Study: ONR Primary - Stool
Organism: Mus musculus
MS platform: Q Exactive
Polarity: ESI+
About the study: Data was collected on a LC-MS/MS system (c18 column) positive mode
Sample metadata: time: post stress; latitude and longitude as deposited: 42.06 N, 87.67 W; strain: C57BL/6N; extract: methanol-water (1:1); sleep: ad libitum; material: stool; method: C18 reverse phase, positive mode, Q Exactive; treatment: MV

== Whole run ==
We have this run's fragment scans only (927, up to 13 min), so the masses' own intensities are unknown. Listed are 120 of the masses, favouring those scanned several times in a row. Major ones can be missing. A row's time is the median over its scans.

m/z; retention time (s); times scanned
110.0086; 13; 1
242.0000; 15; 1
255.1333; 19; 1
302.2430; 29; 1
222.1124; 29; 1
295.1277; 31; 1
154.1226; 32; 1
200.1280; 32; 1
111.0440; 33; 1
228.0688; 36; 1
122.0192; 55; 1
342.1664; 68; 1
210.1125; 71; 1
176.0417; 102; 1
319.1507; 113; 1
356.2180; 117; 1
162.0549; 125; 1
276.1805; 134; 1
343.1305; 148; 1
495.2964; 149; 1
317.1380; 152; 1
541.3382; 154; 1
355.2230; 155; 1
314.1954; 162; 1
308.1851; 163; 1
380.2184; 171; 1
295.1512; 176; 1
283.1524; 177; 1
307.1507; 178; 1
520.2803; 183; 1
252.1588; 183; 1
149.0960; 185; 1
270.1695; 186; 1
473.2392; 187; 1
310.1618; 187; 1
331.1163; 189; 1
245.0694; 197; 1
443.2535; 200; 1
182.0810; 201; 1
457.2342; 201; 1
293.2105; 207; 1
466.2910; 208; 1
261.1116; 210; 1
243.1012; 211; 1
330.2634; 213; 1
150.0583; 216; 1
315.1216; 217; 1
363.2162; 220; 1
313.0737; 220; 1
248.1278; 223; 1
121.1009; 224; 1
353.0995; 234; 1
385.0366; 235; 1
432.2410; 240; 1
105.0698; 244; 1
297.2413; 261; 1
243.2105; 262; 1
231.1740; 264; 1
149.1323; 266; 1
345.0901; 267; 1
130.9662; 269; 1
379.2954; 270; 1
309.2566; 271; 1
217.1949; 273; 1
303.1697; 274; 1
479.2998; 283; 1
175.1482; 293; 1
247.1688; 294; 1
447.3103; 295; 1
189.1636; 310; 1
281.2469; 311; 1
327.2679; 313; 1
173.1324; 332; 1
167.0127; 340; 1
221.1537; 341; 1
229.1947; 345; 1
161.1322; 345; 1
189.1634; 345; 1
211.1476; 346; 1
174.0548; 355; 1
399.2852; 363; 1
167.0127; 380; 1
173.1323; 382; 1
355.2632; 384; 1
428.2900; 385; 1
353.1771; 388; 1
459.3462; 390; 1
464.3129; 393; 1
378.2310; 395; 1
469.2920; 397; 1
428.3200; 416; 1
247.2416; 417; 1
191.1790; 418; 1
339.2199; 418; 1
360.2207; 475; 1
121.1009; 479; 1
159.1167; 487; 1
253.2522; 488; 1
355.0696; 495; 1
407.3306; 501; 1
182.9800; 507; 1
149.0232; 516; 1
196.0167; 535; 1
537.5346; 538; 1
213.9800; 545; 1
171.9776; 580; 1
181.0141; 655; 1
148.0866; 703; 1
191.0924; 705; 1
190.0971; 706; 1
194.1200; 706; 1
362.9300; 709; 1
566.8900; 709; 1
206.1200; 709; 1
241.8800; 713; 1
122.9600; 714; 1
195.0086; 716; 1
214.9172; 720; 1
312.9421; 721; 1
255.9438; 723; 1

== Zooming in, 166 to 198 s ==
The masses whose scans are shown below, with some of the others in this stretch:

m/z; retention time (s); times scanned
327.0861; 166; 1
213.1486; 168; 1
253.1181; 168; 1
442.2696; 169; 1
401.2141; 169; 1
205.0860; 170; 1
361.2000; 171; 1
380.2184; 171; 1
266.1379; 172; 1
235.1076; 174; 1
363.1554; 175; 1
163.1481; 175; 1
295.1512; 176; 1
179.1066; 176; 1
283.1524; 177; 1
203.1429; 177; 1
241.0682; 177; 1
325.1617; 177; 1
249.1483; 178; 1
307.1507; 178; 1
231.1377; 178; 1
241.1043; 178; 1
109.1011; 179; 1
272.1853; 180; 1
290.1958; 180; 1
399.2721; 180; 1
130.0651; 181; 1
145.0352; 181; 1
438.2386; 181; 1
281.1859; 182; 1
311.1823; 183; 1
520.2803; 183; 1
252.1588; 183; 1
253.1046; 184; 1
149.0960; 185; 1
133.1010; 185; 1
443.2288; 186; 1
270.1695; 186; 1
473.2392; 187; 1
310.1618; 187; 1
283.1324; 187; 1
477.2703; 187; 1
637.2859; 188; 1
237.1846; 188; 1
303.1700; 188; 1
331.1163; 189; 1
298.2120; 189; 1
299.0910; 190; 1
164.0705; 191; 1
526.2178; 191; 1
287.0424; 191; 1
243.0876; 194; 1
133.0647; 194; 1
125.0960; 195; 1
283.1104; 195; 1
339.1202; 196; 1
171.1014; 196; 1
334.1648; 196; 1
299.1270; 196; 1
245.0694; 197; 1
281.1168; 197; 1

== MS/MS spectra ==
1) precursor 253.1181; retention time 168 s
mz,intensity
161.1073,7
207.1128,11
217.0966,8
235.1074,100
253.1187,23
Ion C12H17N2O4+, likely [M+H]+ of C12H16N2O4; structure open.
Peaks:
161.1073: C10H13N2+
207.1128: C11H15N2O2+
217.0966: C12H13N2O2+
235.1074: C12H15N2O3+
253.1187: C12H17N2O4+ (precursor)
Candidates for C12H16N2O4 [M+H]+, with the chance of each:
3-ethyl-2,5-pyrazinedipropanoic acid, CCc1nc(CCC(=O)O)cnc1CCC(=O)O: 0.32
Cc1nc(CCC(=O)O)c(C)nc1CCC(=O)O: 0.13
OCC1Cc2nc3c(nc2CO1)C(CO)OCC3: 0.05
none of these: 0.50

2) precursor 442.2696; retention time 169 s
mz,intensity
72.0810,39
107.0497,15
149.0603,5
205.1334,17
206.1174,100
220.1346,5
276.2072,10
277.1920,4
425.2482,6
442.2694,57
Ion C25H36N3O4+, likely [M+H]+ of C25H35N3O4; structure open.
Peaks:
72.0810: C4H10N+
107.0497: C7H7O+
149.0603: C9H9O2+
205.1334: C12H17N2O+
206.1174: C12H16NO2+
276.2072: C16H26N3O+
442.2694: C25H36N3O4+ (precursor)
Candidates for C25H35N3O4 [M+H]+, with the chance of each:
NCCCCN(CCCNC(=O)CCc1ccc(O)cc1)C(=O)CCc1ccc(O)cc1 (in silico): 0.17
O=C(CCc1ccc(O)cc1)NCCCCNCCCNC(=O)CCc1ccc(O)cc1 (in silico): 0.03
none of these: 0.80

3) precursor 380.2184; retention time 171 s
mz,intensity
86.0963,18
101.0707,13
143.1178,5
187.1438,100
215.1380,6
Ion C19H30N3O5+, likely [M+H]+ of C19H29N3O5; structure open.
Peaks:
86.0963: C5H12N+
101.0707: C4H9N2O+
143.1178: C7H15N2O+
187.1438: C9H19N2O2+
215.1380: C10H19N2O3+
Candidates for C19H29N3O5 [M+H]+, with the chance of each:
Thr-Ile-Phe, CCC(C)C(NC(=O)C(N)C(C)O)C(=O)NC(Cc1ccccc1)C(=O)O: 0.44
Thr-Leu-Phe, CC(C)CC(NC(=O)C(N)C(C)O)C(=O)NC(Cc1ccccc1)C(=O)O: 0.07
none of these: 0.49

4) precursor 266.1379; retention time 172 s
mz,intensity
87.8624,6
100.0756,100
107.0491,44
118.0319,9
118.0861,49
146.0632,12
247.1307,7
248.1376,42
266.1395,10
Composition C14H20NO4+; not identified further.
Peaks:
100.0756: C5H10NO+
107.0491: C7H7O+
118.0861: C5H12NO2+
266.1395: C14H20NO4+ (precursor)

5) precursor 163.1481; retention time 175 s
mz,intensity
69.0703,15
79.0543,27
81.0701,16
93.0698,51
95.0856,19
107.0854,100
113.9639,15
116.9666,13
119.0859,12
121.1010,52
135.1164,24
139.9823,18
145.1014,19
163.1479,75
Composition C12H19+; not identified further.
Peaks:
69.0703: C5H9+
79.0543: C6H7+
81.0701: C6H9+
93.0698: C7H9+
95.0856: C7H11+
107.0854: C8H11+
119.0859: C9H11+
121.1010: C9H13+
135.1164: C10H15+
163.1479: C12H19+ (precursor)

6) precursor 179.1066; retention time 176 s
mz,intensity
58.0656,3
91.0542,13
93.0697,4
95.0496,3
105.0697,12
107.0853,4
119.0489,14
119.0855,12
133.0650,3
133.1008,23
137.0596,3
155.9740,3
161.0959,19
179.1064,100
Composition C11H15O2+; not identified further.
Peaks:
91.0542: C7H7+
93.0697: C7H9+
95.0496: C6H7O+
105.0697: C8H9+
107.0853: C8H11+
119.0489: C8H7O+
119.0855: C9H11+
133.0650: C9H9O+
133.1008: C10H13+
137.0596: C8H9O2+
161.0959: C11H13O+
179.1064: C11H15O2+ (precursor)

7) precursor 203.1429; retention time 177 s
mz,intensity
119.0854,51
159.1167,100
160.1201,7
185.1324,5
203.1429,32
Composition C14H19O+; not identified further. May be an in-source fragment.
Peaks:
119.0854: C9H11+
159.1167: C12H15+
185.1324: C14H17+
203.1429: C14H19O+ (precursor)

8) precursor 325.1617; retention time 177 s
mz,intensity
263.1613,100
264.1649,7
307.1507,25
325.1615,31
Ion C15H26NaO6+, likely [M+Na]+ of C15H26O6; structure open.
Peaks:
263.1613: C14H24NaO3+
307.1507: C15H24NaO5+
325.1615: C15H26NaO6+ (precursor)

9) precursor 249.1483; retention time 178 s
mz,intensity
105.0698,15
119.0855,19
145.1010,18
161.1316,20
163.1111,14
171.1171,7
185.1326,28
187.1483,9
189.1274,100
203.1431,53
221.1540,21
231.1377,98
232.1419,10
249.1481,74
Composition C15H21O3+; not identified further.
Peaks:
105.0698: C8H9+
119.0855: C9H11+
145.1010: C11H13+
161.1316: C12H17+
163.1111: C11H15O+
171.1171: C13H15+
185.1326: C14H17+
187.1483: C14H19+
189.1274: C13H17O+
203.1431: C14H19O+
221.1540: C14H21O2+
231.1377: C15H19O2+
249.1481: C15H21O3+ (precursor)

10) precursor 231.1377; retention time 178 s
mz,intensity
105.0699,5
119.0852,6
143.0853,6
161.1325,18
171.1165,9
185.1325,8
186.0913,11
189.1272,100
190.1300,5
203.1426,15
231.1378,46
Composition C15H19O2+; not identified further.
Peaks:
105.0699: C8H9+
119.0852: C9H11+
143.0853: C11H11+
161.1325: C12H17+
171.1165: C13H15+
185.1325: C14H17+
189.1272: C13H17O+
203.1426: C14H19O+
231.1378: C15H19O2+ (precursor)

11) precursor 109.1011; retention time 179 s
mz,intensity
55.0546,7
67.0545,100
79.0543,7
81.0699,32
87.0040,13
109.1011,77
Composition C8H13+; not identified further.
Peaks:
55.0546: C4H7+
67.0545: C5H7+
79.0543: C6H7+
81.0699: C6H9+
109.1011: C8H13+ (precursor)

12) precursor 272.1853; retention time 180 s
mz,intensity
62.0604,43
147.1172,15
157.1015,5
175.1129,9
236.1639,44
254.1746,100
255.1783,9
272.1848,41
Composition C14H26NO4+; not identified further.
Peaks:
62.0604: C2H8NO+
147.1172: C11H15+
157.1015: C12H13+
236.1639: C14H22NO2+
254.1746: C14H24NO3+
272.1848: C14H26NO4+ (precursor)

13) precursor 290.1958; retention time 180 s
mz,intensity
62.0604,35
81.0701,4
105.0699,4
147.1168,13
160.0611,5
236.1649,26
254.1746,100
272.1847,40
Ion C14H28NO5+, likely [M+H]+ of C14H27NO5; structure open.
Peaks:
62.0604: C2H8NO+
81.0701: C6H9+
105.0699: C8H9+
147.1168: C11H15+
160.0611: C6H10NO4+
236.1649: C14H22NO2+
254.1746: C14H24NO3+
272.1847: C14H26NO4+

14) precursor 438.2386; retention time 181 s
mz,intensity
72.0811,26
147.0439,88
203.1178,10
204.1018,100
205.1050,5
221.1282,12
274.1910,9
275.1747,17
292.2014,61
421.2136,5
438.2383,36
Tentative: Dicoumaroyl Spermidine (C25H31N3O4, [M+H]+), O=C(C=Cc1ccc(O)cc1)NCCCCNCCCNC(=O)C=Cc1ccc(O)cc1, or a close isomer.
Peaks:
72.0811: C4H10N+
147.0439: C9H7O2+
203.1178: C12H15N2O+
204.1018: C12H14NO2+
221.1282: C12H17N2O2+
274.1910: C16H24N3O+
275.1747: C16H23N2O2+
292.2014: C16H26N3O2+
438.2383: C25H32N3O4+ (precursor)

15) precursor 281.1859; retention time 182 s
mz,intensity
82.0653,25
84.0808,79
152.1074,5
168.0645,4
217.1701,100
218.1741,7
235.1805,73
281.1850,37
Tentative composition C15H25N2O3+.
Peaks:
82.0653: C5H8N+
84.0808: C5H10N+
152.1074: C9H14NO+
168.0645: C8H10NO3+
217.1701: C14H21N2+
235.1805: C14H23N2O+
281.1850: C15H25N2O3+ (precursor)

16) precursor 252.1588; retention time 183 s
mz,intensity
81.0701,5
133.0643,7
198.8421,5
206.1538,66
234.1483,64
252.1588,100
Composition C14H22NO3+; not identified further.
Peaks:
81.0701: C6H9+
133.0643: C9H9O+
206.1538: C13H20NO+
234.1483: C14H20NO2+
252.1588: C14H22NO3+ (precursor)

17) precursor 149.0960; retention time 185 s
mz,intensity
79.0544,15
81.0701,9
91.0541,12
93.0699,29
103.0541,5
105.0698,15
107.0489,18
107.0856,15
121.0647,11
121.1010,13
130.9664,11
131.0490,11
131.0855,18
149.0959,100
Composition C10H13O+; not identified further.
Peaks:
79.0544: C6H7+
81.0701: C6H9+
91.0541: C7H7+
93.0699: C7H9+
103.0541: C8H7+
105.0698: C8H9+
107.0489: C7H7O+
107.0856: C8H11+
121.0647: C8H9O+
121.1010: C9H13+
131.0855: C10H11+
149.0959: C10H13O+ (precursor)

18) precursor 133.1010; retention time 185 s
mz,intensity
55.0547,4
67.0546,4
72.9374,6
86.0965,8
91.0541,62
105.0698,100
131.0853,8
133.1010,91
Composition C10H13+; not identified further.
Peaks:
55.0547: C4H7+
67.0546: C5H7+
91.0541: C7H7+
105.0698: C8H9+
133.1010: C10H13+ (precursor)

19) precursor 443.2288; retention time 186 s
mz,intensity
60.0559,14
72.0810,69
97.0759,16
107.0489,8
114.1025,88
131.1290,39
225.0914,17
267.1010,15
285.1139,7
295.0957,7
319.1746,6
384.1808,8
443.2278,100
Ion C23H31N4O5+, likely [M+H]+ of C23H30N4O5; structure open.
Peaks:
72.0810: C4H10N+
97.0759: C5H9N2+
107.0489: C7H7O+
114.1025: C5H12N3+
131.1290: C5H15N4+
225.0914: C15H13O2+
267.1010: C17H15O3+
295.0957: C18H15O4+
384.1808: C22H26NO5+
443.2278: C23H31N4O5+ (precursor)

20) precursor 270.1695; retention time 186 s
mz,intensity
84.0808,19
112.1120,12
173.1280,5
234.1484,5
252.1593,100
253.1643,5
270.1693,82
Composition C14H24NO4+; not identified further.
Peaks:
84.0808: C5H10N+
112.1120: C7H14N+
234.1484: C14H20NO2+
252.1593: C14H22NO3+
270.1693: C14H24NO4+ (precursor)
Candidates for C14H23NO4 [M+H]+, with the chance of each:
O=C(O)CCCCCCCC(=O)C=CC=NCCO: 0.14
CCCCCCCC(O)=C1C(=O)C(CCO)N=C1O (in silico): 0.03
none of these: 0.83

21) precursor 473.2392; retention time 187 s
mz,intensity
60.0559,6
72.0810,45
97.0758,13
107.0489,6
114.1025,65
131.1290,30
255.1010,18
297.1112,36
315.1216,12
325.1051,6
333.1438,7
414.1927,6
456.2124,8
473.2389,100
Ion C24H33N4O6+, likely [M+H]+ of C24H32N4O6; structure open.
Peaks:
72.0810: C4H10N+
97.0758: C5H9N2+
107.0489: C7H7O+
114.1025: C5H12N3+
131.1290: C5H15N4+
255.1010: C16H15O3+
297.1112: C18H17O4+
315.1216: C18H19O5+
333.1438: C17H21N2O5+
456.2124: C24H30N3O6+
473.2389: C24H33N4O6+ (precursor)

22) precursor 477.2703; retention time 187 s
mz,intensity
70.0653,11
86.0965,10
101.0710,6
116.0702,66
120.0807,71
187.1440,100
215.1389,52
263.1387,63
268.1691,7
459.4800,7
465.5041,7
Ion C24H37N4O6+, likely [M+H]+ of C24H36N4O6; structure open. Likely class: Polypeptides.
Peaks:
70.0653: C4H8N+
86.0965: C5H12N+
101.0710: C4H9N2O+
116.0702: C5H10NO2+
120.0807: C8H10N+
187.1440: C9H19N2O2+
215.1389: C10H19N2O3+
263.1387: C14H19N2O3+
268.1691: C18H22NO+
Candidates for C24H36N4O6 [M+H]+, with the chance of each:
CCC(C)C(NC(=O)C(N)C(C)O)C(=O)NC(Cc1ccccc1)C(=O)N1CCCC1C(=O)O (in silico): 0.19
CC(C)CC(NC(=O)C(N)C(C)O)C(=O)NC(Cc1ccccc1)C(=O)N1CCCC1C(=O)O (in silico): 0.03
none of these: 0.78

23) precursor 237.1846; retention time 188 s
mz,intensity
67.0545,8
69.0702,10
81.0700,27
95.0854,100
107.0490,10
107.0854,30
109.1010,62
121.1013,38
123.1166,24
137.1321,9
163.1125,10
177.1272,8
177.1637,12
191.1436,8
Ion C15H25O2+, likely [M+H]+ of C15H24O2; structure open.
Peaks:
67.0545: C5H7+
69.0702: C5H9+
81.0700: C6H9+
95.0854: C7H11+
107.0490: C7H7O+
107.0854: C8H11+
109.1010: C8H13+
121.1013: C9H13+
123.1166: C9H15+
137.1321: C10H17+
163.1125: C11H15O+
177.1272: C12H17O+
177.1637: C13H21+
191.1436: C13H19O+

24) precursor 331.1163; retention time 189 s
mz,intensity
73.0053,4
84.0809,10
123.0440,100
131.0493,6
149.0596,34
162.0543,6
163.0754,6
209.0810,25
Ion C18H19O6+, likely [M+H]+ of C18H18O6; structure open.
Peaks:
123.0440: C7H7O2+
131.0493: C9H7O+
149.0596: C9H9O2+
163.0754: C10H11O2+
209.0810: C11H13O4+
Candidates for C18H18O6 [M+H]+, with the chance of each:
3,4-bis[(3,4-dihydroxyphenyl)methyl]oxolan-2-one, O=C1OCC(Cc2ccc(O)c(O)c2)C1Cc1ccc(O)c(O)c1: 0.18
COc1cc2c(c(O)c1C)C(=O)C(Cc1ccc(O)cc1O)CO2: 0.09
none of these: 0.73

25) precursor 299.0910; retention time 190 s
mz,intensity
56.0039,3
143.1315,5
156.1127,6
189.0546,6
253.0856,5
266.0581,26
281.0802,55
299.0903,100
Ion C17H15O5+, likely [M+H]+ of C17H14O5; structure open.
Peaks:
189.0546: C11H9O3+
253.0856: C16H13O3+
266.0581: C16H10O4+•
281.0802: C17H13O4+
299.0903: C17H15O5+ (precursor)

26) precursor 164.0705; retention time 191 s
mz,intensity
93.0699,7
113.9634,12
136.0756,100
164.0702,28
Composition C9H10NO2+; not identified further.
Peaks:
93.0699: C7H9+
136.0756: C8H10NO+
164.0702: C9H10NO2+ (precursor)
Candidates for C9H11NO3 [M+H-H2O]+, with the chance of each:
Tyrosine, NC(Cc1ccc(O)cc1)C(=O)O: 0.15
2-(2-imino-6-oxocyclohexylidene)propanoic acid, CC(C(=O)O)=C1C(=N)CCCC1=O: 0.05
CC(=O)c1c(CO)cnc(C)c1O: 0.04
3-Hydroxyphenylalanine, NC(Cc1cccc(O)c1)C(=O)O: 0.03
none of these: 0.73

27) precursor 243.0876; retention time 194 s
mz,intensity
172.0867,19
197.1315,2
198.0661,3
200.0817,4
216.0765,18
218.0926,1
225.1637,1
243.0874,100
[M+H]+ of C12H10N4O2: lumichrome, Cc1cc2nc3[nH]c(=O)[nH]c(=O)c3nc2cc1C.
Peaks:
172.0867: C10H10N3+
198.0661: C11H8N3O+
200.0817: C11H10N3O+
216.0765: C11H10N3O2+
243.0874: C12H11N4O2+ (precursor)
Candidates for C12H10N4O2 [M+H]+, with the chance of each:
lumichrome, Cc1cc2nc3[nH]c(=O)[nH]c(=O)c3nc2cc1C: 0.95
none of these: 0.05

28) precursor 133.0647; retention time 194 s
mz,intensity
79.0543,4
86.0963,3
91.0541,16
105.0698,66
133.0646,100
Composition C9H9O+; not identified further.
Peaks:
79.0543: C6H7+
91.0541: C7H7+
105.0698: C8H9+
133.0646: C9H9O+ (precursor)

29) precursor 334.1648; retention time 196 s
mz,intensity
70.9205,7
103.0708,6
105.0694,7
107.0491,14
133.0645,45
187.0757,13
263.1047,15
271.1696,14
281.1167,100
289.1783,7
Ion C18H24NO5+, likely [M+NH4]+ of C18H20O5; structure open.
Peaks:
105.0694: C8H9+
107.0491: C7H7O+
133.0645: C9H9O+
187.0757: C12H11O2+
281.1167: C18H17O3+
Candidates for C18H20O5 [M+NH4]+, with the chance of each:
O=C(O)C(Cc1cccc(O)c1)C(CO)Cc1cccc(O)c1 (in silico): 0.17
none of these: 0.83

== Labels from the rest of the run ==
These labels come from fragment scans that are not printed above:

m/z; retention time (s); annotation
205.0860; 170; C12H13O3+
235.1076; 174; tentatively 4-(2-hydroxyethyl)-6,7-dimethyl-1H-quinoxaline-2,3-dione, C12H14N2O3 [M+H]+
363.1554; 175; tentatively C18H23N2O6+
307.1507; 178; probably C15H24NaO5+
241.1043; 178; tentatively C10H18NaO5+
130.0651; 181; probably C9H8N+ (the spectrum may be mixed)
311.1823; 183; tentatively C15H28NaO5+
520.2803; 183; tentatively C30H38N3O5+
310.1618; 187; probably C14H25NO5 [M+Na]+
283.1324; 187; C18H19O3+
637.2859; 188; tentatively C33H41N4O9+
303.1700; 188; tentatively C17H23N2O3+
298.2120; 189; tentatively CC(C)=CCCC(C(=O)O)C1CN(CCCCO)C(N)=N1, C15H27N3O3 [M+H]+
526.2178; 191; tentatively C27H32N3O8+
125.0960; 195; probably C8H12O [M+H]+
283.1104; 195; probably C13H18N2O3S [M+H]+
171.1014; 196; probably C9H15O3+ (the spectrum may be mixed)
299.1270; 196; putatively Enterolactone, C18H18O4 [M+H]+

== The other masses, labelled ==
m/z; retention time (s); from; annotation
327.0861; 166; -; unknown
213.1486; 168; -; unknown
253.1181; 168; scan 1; probably C12H16N2O4 [M+H]+
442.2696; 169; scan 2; probably C25H35N3O4 [M+H]+
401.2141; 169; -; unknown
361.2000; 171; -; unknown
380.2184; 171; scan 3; probably C19H29N3O5 [M+H]+
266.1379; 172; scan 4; C14H20NO4+
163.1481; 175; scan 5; C12H19+
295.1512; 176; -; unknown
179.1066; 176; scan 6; C11H15O2+
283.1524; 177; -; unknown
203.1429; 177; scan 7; C14H19O+
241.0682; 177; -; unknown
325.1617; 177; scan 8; probably C15H26O6 [M+Na]+
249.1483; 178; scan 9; C15H21O3+
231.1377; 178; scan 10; C15H19O2+
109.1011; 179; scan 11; C8H13+
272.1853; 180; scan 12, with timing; probably [M+H-H2O]+ of the molecule that gives 290.1958 (C14H27NO5)
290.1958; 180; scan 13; probably C14H27NO5 [M+H]+
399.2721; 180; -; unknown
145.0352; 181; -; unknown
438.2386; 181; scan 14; tentatively Dicoumaroyl Spermidine or an isomer, C25H31N3O4 [M+H]+
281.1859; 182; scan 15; tentatively C15H25N2O3+
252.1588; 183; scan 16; C14H22NO3+
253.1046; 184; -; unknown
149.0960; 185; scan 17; C10H13O+
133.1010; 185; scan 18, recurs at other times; C10H13+ (perhaps background, or a peak's tail)
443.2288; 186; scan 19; probably C23H30N4O5 [M+H]+
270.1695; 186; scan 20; C14H24NO4+
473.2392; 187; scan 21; probably C24H32N4O6 [M+H]+
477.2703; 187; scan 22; probably C24H36N4O6 [M+H]+
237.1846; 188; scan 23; probably C15H24O2 [M+H]+
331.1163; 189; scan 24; probably C18H18O6 [M+H]+
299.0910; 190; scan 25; probably C17H14O5 [M+H]+
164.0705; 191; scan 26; C9H10NO2+
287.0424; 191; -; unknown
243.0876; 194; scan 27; lumichrome, C12H10N4O2 [M+H]+
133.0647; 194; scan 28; C9H9O+
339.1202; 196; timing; probably [M+Na]+ of the molecule that gives 334.1648 (C18H20O5)
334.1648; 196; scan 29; probably C18H20O5 [M+NH4]+
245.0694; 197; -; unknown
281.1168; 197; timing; probably [M+H-H2O]+ of the molecule that gives 299.1270 (putatively Enterolactone)

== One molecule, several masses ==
- At 180 s, 2 masses probably come from one molecule, C14H27NO5: 290.1958 [M+H]+ and 272.1853 [M+H-H2O]+.
- At 196 s, 2 masses probably come from one molecule, C18H20O5: 334.1648 [M+NH4]+ and 339.1202 [M+Na]+.
- At 196 s, 2 masses probably come from one molecule, putatively Enterolactone (C18H18O4): 299.1270 [M+H]+ and 281.1168 [M+H-H2O]+.